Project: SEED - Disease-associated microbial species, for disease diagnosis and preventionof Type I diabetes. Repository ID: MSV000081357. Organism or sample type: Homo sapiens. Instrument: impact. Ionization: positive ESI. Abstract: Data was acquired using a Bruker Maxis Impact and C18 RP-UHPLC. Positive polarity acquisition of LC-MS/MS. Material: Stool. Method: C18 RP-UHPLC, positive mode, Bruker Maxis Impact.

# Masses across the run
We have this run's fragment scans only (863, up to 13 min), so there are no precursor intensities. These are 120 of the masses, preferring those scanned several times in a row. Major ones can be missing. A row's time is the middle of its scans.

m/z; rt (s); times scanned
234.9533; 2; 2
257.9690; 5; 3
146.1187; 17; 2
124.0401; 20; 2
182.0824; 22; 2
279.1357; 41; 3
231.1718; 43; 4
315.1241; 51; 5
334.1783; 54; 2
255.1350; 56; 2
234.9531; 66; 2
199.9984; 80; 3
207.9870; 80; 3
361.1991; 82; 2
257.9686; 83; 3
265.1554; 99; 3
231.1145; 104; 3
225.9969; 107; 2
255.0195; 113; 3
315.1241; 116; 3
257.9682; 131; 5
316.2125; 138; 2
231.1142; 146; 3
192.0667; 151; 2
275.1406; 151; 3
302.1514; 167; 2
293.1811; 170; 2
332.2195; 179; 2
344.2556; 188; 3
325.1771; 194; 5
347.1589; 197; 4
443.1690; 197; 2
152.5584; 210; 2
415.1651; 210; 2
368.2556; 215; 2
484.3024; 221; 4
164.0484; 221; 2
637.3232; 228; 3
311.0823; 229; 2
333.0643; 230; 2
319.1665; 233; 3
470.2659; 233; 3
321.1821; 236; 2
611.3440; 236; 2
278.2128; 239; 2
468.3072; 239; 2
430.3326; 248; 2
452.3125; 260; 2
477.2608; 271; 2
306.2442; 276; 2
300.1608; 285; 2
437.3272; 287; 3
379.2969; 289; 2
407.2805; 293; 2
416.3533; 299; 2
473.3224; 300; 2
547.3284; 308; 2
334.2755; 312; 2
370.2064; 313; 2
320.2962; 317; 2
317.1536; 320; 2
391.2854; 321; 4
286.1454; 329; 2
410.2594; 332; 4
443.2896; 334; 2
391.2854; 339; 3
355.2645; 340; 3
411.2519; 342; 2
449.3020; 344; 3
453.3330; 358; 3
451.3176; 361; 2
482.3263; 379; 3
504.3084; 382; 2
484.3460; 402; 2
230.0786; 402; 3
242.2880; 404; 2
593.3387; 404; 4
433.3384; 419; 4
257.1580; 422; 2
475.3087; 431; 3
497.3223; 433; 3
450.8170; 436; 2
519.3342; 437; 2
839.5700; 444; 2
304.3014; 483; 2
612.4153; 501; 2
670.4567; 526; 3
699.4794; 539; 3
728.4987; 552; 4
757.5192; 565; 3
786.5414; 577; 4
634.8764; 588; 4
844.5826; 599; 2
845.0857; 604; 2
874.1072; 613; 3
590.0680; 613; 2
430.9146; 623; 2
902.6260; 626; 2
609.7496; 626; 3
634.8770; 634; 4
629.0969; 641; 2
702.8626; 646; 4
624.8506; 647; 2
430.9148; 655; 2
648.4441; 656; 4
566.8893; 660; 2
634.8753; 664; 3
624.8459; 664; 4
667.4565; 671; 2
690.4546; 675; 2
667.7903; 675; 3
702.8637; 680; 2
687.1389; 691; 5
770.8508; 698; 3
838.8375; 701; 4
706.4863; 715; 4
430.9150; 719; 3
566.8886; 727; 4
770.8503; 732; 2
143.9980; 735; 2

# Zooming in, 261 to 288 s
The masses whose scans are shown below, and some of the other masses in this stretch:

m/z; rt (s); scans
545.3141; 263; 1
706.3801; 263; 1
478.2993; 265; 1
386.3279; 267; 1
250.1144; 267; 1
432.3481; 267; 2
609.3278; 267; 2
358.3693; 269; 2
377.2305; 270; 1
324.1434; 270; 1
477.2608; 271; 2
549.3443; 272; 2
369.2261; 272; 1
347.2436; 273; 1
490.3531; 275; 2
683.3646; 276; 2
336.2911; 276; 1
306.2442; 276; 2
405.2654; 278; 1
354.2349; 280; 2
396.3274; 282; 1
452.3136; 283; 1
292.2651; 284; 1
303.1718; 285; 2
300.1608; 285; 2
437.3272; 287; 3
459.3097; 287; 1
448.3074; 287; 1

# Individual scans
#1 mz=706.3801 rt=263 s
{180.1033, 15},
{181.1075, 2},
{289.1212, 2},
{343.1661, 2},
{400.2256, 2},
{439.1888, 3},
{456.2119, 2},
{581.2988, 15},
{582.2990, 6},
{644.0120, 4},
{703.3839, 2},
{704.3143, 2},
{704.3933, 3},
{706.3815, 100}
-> Tentative composition C36H53N5NaO8+.
Annotated peaks: 180.1033 C10H14NO2+; 706.3815 C36H53N5NaO8+ precursor
Candidates for C36H53N5O8 [M+Na]+, with the chance of each: CC1CCCCOC(CN(C)C(=O)NC2CCCCC2)C(C)CN(C(C)CO)C(=O)c2cc(NC(=O)Nc3ccc(O)c(O)c3)ccc2O1 (in silico) 0.10; other 0.90

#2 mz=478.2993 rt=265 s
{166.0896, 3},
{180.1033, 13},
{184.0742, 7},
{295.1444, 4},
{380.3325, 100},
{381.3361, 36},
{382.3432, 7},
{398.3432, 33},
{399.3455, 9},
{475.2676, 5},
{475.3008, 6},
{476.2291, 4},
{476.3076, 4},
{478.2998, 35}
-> Tentative composition C27H44NO4S+.
Annotated peaks: 180.1033 C10H14NO2+; 380.3325 C27H42N+ loss of H2O4S; 398.3432 C27H44NO+ loss of SO3; 478.2998 C27H44NO4S+ precursor

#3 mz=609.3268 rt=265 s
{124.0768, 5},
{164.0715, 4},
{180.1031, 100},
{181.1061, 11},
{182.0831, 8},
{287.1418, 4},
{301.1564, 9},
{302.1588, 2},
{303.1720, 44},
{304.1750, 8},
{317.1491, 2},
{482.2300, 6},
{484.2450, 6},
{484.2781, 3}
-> Likely formula C33H44N4O7 ([M+H]+, ion C33H45N4O7+). Class: Tetrapyrroles and derivatives.
Annotated peaks: 124.0768 C7H10NO+; 164.0715 C9H10NO2+; 180.1031 C10H14NO2+; 182.0831 C9H12NO3+; 301.1564 C17H21N2O3+; 303.1720 C17H23N2O3+; 482.2300 C26H32N3O6+; 484.2450 C26H34N3O6+

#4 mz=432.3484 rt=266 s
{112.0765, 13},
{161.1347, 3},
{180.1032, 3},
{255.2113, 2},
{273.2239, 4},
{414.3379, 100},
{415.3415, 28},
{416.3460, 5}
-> Tentatively CC1CNC2C(C)C3C(CC4C5CCC6CC(O)CCC6(C)C5CCC43C)OC2(O)C1 or a related isomer (C27H45NO3, [M+H]+). Class: Steroids and steroid derivatives.
Annotated peaks: 112.0765 C6H10NO+; 414.3379 C27H44NO2+ loss of H2O
Candidates for C27H45NO3 [M+H]+, with the chance of each: CC1CNC2C(C)C3C(CC4C5CCC6CC(O)CCC6(C)C5CCC43C)OC2(O)C1 0.35; CC1CNC2(CC1O)OC1CC3C4CCC5CC(O)CCC5(C)C4CCC3(C)C1C2C 0.06; Peimine, CC1CCC2N(C1)CC1C3CC4C(CC(O)C5CC(O)CCC54C)C3CCC1C2(C)O 0.03; other 0.56

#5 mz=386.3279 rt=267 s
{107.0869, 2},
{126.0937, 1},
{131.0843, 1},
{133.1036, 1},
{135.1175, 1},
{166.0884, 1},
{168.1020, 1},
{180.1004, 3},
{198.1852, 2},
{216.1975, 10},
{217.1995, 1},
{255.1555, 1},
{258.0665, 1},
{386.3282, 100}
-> Tentative composition C22H44NO4+.
Annotated peaks: 107.0869 C8H11+; 135.1175 C10H15+; 166.0884 C9H12NO2+; 168.1020 C9H14NO2+; 198.1852 C12H24NO+; 216.1975 C12H26NO2+; 386.3282 C22H44NO4+ precursor

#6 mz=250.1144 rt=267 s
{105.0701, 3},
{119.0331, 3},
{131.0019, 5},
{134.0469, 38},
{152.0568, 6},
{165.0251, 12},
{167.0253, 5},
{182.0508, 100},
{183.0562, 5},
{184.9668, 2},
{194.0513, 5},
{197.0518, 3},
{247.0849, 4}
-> Likely formula C11H15N5S ([M+H]+, ion C11H16N5S+). Class: Imidazopyrimidines.
Annotated peaks: 134.0469 C5H4N5+; 165.0251 C6H5N4S+ loss of C5H11N; 182.0508 C6H8N5S+ loss of C5H8; 194.0513 C7H8N5S+ loss of C4H8
Candidates for C11H15N5S [M+H]+, with the chance of each: N-(3-methylbut-2-enyl)-2-methylsulfanyl-7H-purin-6-amine, CSc1nc(NCC=C(C)C)c2[nH]cnc2n1 0.34; other 0.66

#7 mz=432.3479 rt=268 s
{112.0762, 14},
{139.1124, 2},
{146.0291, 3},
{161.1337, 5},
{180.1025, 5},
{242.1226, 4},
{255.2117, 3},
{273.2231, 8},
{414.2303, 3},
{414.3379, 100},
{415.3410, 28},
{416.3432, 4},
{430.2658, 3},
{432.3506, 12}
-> Tentatively CC1CNC2C(C)C3C(CC4C5CCC6CC(O)CCC6(C)C5CCC43C)OC2(O)C1 or a related isomer (C27H45NO3, [M+H]+). Class: Steroids and steroid derivatives.
Annotated peaks: 112.0762 C6H10NO+; 161.1337 C12H17+; 180.1025 C10H14NO2+; 273.2231 C19H29O+; 414.3379 C27H44NO2+ loss of H2O; 432.3506 C27H46NO3+ precursor
Candidates for C27H45NO3 [M+H]+, with the chance of each: CC1CNC2C(C)C3C(CC4C5CCC6CC(O)CCC6(C)C5CCC43C)OC2(O)C1 0.35; CC1CNC2(CC1O)OC1CC3C4CCC5CC(O)CCC5(C)C4CCC3(C)C1C2C 0.06; Peimine, CC1CCC2N(C1)CC1C3CC4C(CC(O)C5CC(O)CCC54C)C3CCC1C2(C)O 0.03; other 0.56

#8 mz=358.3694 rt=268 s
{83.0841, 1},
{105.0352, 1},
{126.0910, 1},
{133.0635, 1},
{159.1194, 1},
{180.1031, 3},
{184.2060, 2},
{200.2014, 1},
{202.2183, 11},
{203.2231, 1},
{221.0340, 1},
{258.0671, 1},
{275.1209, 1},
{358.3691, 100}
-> The ion is C22H48NO2+.
Annotated peaks: 184.2060 C12H26N+; 200.2014 C12H26NO+; 202.2183 C12H28NO+; 358.3691 C22H48NO2+ precursor
Candidates for C22H48NO2 [M]+, with the chance of each: C[N+](C)(CCCCCCCCCCO)CCCCCCCCCCO (in silico) 0.12; CCCCCCCCC(O)C[N+](C)(C)CC(O)CCCCCCCC (in silico) 0.04; other 0.84

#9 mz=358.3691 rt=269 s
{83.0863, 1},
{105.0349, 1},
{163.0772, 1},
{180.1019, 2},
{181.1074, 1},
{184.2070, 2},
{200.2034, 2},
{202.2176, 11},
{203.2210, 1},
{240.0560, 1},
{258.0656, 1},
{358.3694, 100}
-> The ion is C22H48NO2+.
Annotated peaks: 83.0863 C6H11+; 184.2070 C12H26N+; 200.2034 C12H26NO+; 202.2176 C12H28NO+; 358.3694 C22H48NO2+ precursor
Candidates for C22H48NO2 [M]+, with the chance of each: C[N+](C)(CCCCCCCCCCO)CCCCCCCCCCO (in silico) 0.12; CCCCCCCCC(O)C[N+](C)(C)CC(O)CCCCCCCC (in silico) 0.04; other 0.84

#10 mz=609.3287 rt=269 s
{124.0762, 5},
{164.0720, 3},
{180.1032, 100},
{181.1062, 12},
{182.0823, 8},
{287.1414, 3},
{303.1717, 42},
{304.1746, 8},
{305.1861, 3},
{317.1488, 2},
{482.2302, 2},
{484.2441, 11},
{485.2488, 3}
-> Likely formula C33H44N4O7 ([M+H]+, ion C33H45N4O7+). Class: Tetrapyrroles and derivatives.
Annotated peaks: 124.0762 C7H10NO+; 180.1032 C10H14NO2+; 182.0823 C9H12NO3+; 303.1717 C17H23N2O3+; 484.2441 C26H34N3O6+

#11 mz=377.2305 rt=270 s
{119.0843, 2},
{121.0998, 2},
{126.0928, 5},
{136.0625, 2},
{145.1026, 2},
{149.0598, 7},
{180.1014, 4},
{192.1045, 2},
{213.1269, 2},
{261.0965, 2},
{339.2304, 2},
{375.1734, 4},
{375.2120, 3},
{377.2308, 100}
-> Tentative composition C20H34NaO5+. This spectrum alone may not be enough to confirm it.
Annotated peaks: 145.1026 C11H13+; 149.0598 C9H9O2+; 213.1269 C13H18NaO+; 377.2308 C20H34NaO5+ precursor
Candidates for C20H34O5 [M+Na]+, with the chance of each: dinoprost, CCCCCC(O)C=CC1C(O)CC(O)C1CC=CCCCC(=O)O 0.08; C=C1CC2OC(C3C(C(C)C)CC(O)C(C)(O)C23)C(C)(O)CCC1O 0.03; other 0.89

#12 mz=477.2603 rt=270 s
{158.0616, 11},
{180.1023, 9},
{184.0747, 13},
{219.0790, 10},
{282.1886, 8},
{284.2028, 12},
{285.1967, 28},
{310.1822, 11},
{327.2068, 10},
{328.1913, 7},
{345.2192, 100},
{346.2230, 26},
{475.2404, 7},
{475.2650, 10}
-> Losses from the precursor: C5H8O4 to 345.2192. Candidate ion formulas, none certain: C25H37N2O7+ 0.09. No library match.

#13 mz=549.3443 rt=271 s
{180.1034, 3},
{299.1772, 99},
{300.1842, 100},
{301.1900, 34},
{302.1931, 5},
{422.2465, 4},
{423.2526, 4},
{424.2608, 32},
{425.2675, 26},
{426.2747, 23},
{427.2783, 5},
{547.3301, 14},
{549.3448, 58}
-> Likely formula C32H44N4O4 ([M+H]+, ion C32H45N4O4+). Class: Tetrapyrroles and derivatives. This scan alone may not settle the call.
Annotated peaks: 299.1772 C18H23N2O2+; 300.1842 C18H24N2O2+•; 424.2608 C25H34N3O3+; 425.2675 C25H35N3O3+•; 549.3448 C32H45N4O4+ precursor

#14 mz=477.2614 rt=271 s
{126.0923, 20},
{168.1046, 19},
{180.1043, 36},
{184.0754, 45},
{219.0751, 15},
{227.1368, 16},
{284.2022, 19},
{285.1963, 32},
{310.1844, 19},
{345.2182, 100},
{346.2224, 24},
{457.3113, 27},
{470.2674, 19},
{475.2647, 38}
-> Losses from the precursor: C5H8O4 to 345.2182. No formula scored well. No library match.

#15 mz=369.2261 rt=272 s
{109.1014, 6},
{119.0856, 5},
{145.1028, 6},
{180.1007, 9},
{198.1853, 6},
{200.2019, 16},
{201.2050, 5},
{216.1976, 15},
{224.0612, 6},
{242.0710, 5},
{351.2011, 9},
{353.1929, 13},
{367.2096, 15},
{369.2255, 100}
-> The ion is C18H34NaO6+. This ion alone may not settle the call.

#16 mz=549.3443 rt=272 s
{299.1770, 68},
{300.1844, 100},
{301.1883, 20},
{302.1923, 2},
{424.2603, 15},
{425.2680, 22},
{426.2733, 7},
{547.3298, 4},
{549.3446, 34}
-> Likely formula C32H44N4O4 ([M+H]+, ion C32H45N4O4+). Class: Tetrapyrroles and derivatives. This scan alone may not settle the call.
Annotated peaks: 299.1770 C18H23N2O2+; 300.1844 C18H24N2O2+•; 424.2603 C25H34N3O3+; 425.2680 C25H35N3O3+•; 549.3446 C32H45N4O4+ precursor

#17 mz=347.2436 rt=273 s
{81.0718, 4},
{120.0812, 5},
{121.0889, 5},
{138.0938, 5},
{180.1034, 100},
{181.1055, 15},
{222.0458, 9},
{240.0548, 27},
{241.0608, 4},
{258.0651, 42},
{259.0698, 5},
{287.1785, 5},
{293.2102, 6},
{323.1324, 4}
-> The ion is C18H35O6+. This scan alone may not settle the call. Much of the strong signal is not assigned to this ion.

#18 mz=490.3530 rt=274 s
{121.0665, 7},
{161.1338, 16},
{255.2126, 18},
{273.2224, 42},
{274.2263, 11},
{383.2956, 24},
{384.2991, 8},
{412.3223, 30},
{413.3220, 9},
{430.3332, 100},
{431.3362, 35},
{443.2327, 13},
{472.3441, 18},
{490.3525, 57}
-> Likely formula C29H47NO5 ([M+H]+, ion C29H48NO5+). Class: Steroids and steroid derivatives.
Annotated peaks: 121.0665 C8H9O+; 161.1338 C12H17+; 255.2126 C19H27+; 273.2224 C19H29O+; 383.2956 C26H39O2+; 412.3223 C27H42NO2+ loss of C2H6O3; 430.3332 C27H44NO3+ loss of C2H4O2; 472.3441 C29H46NO4+ loss of H2O; 490.3525 C29H48NO5+ precursor
Candidates for C29H47NO5 [M+H]+, with the chance of each: CC(=O)OC1CC(CO)CNC12OC1CC3C4CCC5CC(O)CCC5(C)C4CCC3(C)C1C2C (in silico) 0.15; CC(=O)OC1CCC2(C)C(CCC3C2CCC2(C)C3CC3OC4(NCC(CO)CC4O)C(C)C32)C1 (in silico) 0.03; other 0.82

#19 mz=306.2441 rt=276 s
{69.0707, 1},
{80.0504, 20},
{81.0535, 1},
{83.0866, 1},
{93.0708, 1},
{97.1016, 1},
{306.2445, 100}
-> The ion is C19H32NO2+.
Annotated peaks: 80.0504 C5H6N+; 83.0866 C6H11+; 306.2445 C19H32NO2+ precursor

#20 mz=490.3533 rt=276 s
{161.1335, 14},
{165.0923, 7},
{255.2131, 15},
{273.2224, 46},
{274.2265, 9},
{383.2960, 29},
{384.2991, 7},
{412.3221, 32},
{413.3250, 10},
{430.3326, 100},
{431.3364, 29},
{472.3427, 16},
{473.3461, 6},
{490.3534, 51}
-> Likely formula C29H47NO5 ([M+H]+, ion C29H48NO5+). Class: Steroids and steroid derivatives.
Annotated peaks: 161.1335 C12H17+; 165.0923 C10H13O2+; 255.2131 C19H27+; 273.2224 C19H29O+; 383.2960 C26H39O2+; 412.3221 C27H42NO2+ loss of C2H6O3; 430.3326 C27H44NO3+ loss of C2H4O2; 472.3427 C29H46NO4+ loss of H2O; 490.3534 C29H48NO5+ precursor
Candidates for C29H47NO5 [M+H]+, with the chance of each: CC(=O)OC1CC(CO)CNC12OC1CC3C4CCC5CC(O)CCC5(C)C4CCC3(C)C1C2C (in silico) 0.15; CC(=O)OC1CCC2(C)C(CCC3C2CCC2(C)C3CC3OC4(NCC(CO)CC4O)C(C)C32)C1 (in silico) 0.03; other 0.82

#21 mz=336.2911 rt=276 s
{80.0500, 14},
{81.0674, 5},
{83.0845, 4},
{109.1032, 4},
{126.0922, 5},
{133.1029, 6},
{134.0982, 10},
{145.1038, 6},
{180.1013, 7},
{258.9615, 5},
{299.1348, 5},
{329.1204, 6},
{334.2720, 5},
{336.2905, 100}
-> The ion is C21H38NO2+.

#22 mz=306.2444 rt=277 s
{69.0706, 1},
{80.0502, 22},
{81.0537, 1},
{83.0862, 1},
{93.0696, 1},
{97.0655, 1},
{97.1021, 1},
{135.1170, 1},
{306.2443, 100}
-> The ion is C19H32NO2+.
Annotated peaks: 69.0706 C5H9+; 80.0502 C5H6N+; 83.0862 C6H11+; 306.2443 C19H32NO2+ precursor

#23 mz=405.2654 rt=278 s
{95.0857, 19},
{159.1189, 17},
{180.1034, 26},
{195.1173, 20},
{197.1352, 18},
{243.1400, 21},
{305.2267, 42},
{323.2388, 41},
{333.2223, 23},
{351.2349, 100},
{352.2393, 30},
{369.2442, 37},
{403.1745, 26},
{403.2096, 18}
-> [M+H]+ of C24H36O5. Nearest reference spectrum 3a-7,12-diketo-cholanic-acid, CC(CCC(=O)O)C1CCC2C3C(=O)CC4CC(O)CCC4(C)C3CC(=O)C12C; the fit is partial, so an isomer is as likely. Belongs to Lipids and lipid-like molecules / Steroids and steroid derivatives.
Annotated peaks: 159.1189 C12H15+; 195.1173 C15H15+; 197.1352 C15H17+; 243.1400 C16H19O2+; 305.2267 C23H29+; 323.2388 C23H31O+; 333.2223 C24H29O+; 351.2349 C24H31O2+ loss of 3 H2O; 369.2442 C24H33O3+ loss of 2 H2O

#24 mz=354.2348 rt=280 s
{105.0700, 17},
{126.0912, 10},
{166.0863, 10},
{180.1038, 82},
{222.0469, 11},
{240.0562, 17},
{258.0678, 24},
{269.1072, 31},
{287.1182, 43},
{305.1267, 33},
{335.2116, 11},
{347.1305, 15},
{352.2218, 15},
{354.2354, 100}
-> No formula scored well. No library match.

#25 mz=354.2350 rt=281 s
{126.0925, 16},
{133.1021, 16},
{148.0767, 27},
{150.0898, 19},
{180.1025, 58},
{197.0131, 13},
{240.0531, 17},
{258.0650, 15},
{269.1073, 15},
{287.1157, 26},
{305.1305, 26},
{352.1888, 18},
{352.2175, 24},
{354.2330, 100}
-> Low-mass fragments fit 133.1021 C10H13+. No formula scored well. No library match.

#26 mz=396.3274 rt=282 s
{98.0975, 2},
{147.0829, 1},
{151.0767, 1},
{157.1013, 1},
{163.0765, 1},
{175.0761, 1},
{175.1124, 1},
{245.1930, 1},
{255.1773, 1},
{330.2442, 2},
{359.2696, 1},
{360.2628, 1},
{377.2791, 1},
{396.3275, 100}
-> Low-mass fragments fit 98.0975 C6H12N+. No formula scored well. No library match.

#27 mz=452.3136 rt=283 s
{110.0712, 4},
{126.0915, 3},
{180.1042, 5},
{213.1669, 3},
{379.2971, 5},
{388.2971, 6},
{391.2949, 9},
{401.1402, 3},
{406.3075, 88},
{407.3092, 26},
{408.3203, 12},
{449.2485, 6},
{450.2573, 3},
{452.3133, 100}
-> Likely formula C24H41N3O5 ([M+H]+, ion C24H42N3O5+).
Annotated peaks: 110.0712 C5H8N3+; 180.1042 C10H14NO2+; 379.2971 C22H39N2O3+ loss of C2H3NO2; 388.2971 C23H38N3O2+ loss of CH2O2 + H2O; 406.3075 C23H40N3O3+ loss of CH2O2; 452.3133 C24H42N3O5+ precursor
Candidates for C24H41N3O5 [M+H]+, with the chance of each: O=C(O)CCCCCCCCCCCCCCCCC(=O)NC(Cc1cnc[nH]1)C(=O)O (in silico) 0.17; other 0.83

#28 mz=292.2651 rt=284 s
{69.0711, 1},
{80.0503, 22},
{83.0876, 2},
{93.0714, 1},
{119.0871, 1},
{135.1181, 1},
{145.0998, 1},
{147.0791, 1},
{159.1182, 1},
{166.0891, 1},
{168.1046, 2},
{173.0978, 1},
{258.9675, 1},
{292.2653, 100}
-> Candidate ion formulas, none certain: C19H34NO+ 0.78. If right, neutral C19H33NO, [M+H]+. If C19H34NO+: fragments: 119.0871 C9H11+, 93.0714 C7H9+, 80.0503 C5H6N+, 69.0711 C5H9+. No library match.

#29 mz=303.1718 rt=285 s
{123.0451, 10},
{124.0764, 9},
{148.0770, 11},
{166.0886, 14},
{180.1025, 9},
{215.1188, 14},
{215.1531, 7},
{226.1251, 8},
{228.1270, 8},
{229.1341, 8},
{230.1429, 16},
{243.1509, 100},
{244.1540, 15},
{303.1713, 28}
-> Tentatively CCC1=C(C)C(=O)NC1=Cc1[nH]c(C)c(CCC(=O)O)c1C or a related isomer (C17H22N2O3, [M+H]+). Class: Tetrapyrroles and derivatives.
Annotated peaks: 123.0451 C7H7O2+; 124.0764 C7H10NO+; 148.0770 C9H10NO+; 166.0886 C9H12NO2+; 180.1025 C10H14NO2+; 215.1188 C13H15N2O+ loss of C4H8O2; 226.1251 C15H16NO+ loss of C2H7NO2; 229.1341 C14H17N2O+ loss of C3H6O2; 230.1429 C14H18N2O+•; 243.1509 C15H19N2O+ loss of C2H4O2; 303.1713 C17H23N2O3+ precursor
Candidates for C17H22N2O3 [M+H]+, with the chance of each: CCC1=C(C)C(=O)NC1=Cc1[nH]c(C)c(CCC(=O)O)c1C 0.20; CCC1=C(CC)C(=Cc2[nH]cc(CCC(=O)O)c2C)NC1=O 0.04; CCC1=C(C)C(=O)NC1=Cc1cc(C)c(CCCC(=O)O)[nH]1 0.03; other 0.73

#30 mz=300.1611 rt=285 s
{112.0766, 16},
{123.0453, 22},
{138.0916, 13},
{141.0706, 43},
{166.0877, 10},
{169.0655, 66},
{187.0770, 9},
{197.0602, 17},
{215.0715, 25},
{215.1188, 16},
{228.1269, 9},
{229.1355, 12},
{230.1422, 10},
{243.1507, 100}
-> Tentative composition C18H22NO3+.
Annotated peaks: 112.0766 C6H10NO+; 123.0453 C7H7O2+; 138.0916 C8H12NO+; 141.0706 C11H9+; 166.0877 C9H12NO2+; 169.0655 C12H9O+; 187.0770 C12H11O2+; 197.0602 C13H9O2+; 215.0715 C13H11O3+ loss of C5H11N

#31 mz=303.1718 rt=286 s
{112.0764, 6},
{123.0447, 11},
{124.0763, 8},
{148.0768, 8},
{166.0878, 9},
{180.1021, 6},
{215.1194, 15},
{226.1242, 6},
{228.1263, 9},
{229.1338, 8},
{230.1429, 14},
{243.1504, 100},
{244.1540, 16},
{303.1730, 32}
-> Tentatively CCC1=C(C)C(=O)NC1=Cc1[nH]c(C)c(CCC(=O)O)c1C or a related isomer (C17H22N2O3, [M+H]+). Class: Tetrapyrroles and derivatives.
Annotated peaks: 112.0764 C6H10NO+; 123.0447 C7H7O2+; 124.0763 C7H10NO+; 148.0768 C9H10NO+; 166.0878 C9H12NO2+; 180.1021 C10H14NO2+; 215.1194 C13H15N2O+ loss of C4H8O2; 226.1242 C15H16NO+ loss of C2H7NO2; 229.1338 C14H17N2O+ loss of C3H6O2; 230.1429 C14H18N2O+•; 243.1504 C15H19N2O+ loss of C2H4O2; 303.1730 C17H23N2O3+ precursor
Candidates for C17H22N2O3 [M+H]+, with the chance of each: CCC1=C(C)C(=O)NC1=Cc1[nH]c(C)c(CCC(=O)O)c1C 0.20; CCC1=C(CC)C(=Cc2[nH]cc(CCC(=O)O)c2C)NC1=O 0.04; CCC1=C(C)C(=O)NC1=Cc1cc(C)c(CCCC(=O)O)[nH]1 0.03; other 0.73

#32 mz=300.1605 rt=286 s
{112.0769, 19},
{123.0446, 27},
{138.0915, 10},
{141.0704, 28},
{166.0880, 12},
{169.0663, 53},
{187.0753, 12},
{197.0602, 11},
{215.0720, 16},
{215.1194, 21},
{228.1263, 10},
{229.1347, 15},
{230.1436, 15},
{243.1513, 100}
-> Tentative composition C18H22NO3+.
Annotated peaks: 112.0769 C6H10NO+; 123.0446 C7H7O2+; 138.0915 C8H12NO+; 141.0704 C11H9+; 166.0880 C9H12NO2+; 169.0663 C12H9O+; 187.0753 C12H11O2+; 197.0602 C13H9O2+; 215.0720 C13H11O3+ loss of C5H11N

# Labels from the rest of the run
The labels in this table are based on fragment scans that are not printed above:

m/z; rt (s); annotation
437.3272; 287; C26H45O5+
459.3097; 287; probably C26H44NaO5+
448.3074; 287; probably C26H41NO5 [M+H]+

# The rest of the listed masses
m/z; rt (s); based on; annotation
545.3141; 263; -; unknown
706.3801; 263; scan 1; tentatively C36H53N5NaO8+
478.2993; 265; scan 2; tentatively C27H44NO4S+
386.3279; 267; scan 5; tentatively C22H44NO4+
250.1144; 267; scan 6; probably C11H15N5S [M+H]+
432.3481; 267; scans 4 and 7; tentatively CC1CNC2C(C)C3C(CC4C5CCC6CC(O)CCC6(C)C5CCC43C)OC2(O)C1 or an isomer, C27H45NO3 [M+H]+
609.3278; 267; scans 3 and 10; probably C33H44N4O7 [M+H]+
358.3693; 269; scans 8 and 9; C22H48NO2+
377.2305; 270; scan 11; tentatively C20H34NaO5+
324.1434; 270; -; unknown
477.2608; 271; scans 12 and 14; unknown
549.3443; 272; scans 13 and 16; probably C32H44N4O4 [M+H]+
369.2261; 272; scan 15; probably C18H34NaO6+
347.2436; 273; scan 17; probably C18H35O6+ (the spectrum may be mixed)
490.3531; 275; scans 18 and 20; probably C29H47NO5 [M+H]+
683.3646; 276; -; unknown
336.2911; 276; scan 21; probably C21H38NO2+
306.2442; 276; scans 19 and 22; C19H32NO2+
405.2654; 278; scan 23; tentatively 3a-7,12-diketo-cholanic-acid or an isomer, C24H36O5 [M+H]+
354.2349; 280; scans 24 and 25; unknown
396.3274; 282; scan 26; unknown
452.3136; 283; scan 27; probably C24H41N3O5 [M+H]+
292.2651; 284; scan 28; unknown
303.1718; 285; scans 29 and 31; tentatively CCC1=C(C)C(=O)NC1=Cc1[nH]c(C)c(CCC(=O)O)c1C or an isomer, C17H22N2O3 [M+H]+
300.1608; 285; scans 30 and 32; tentatively C18H22NO3+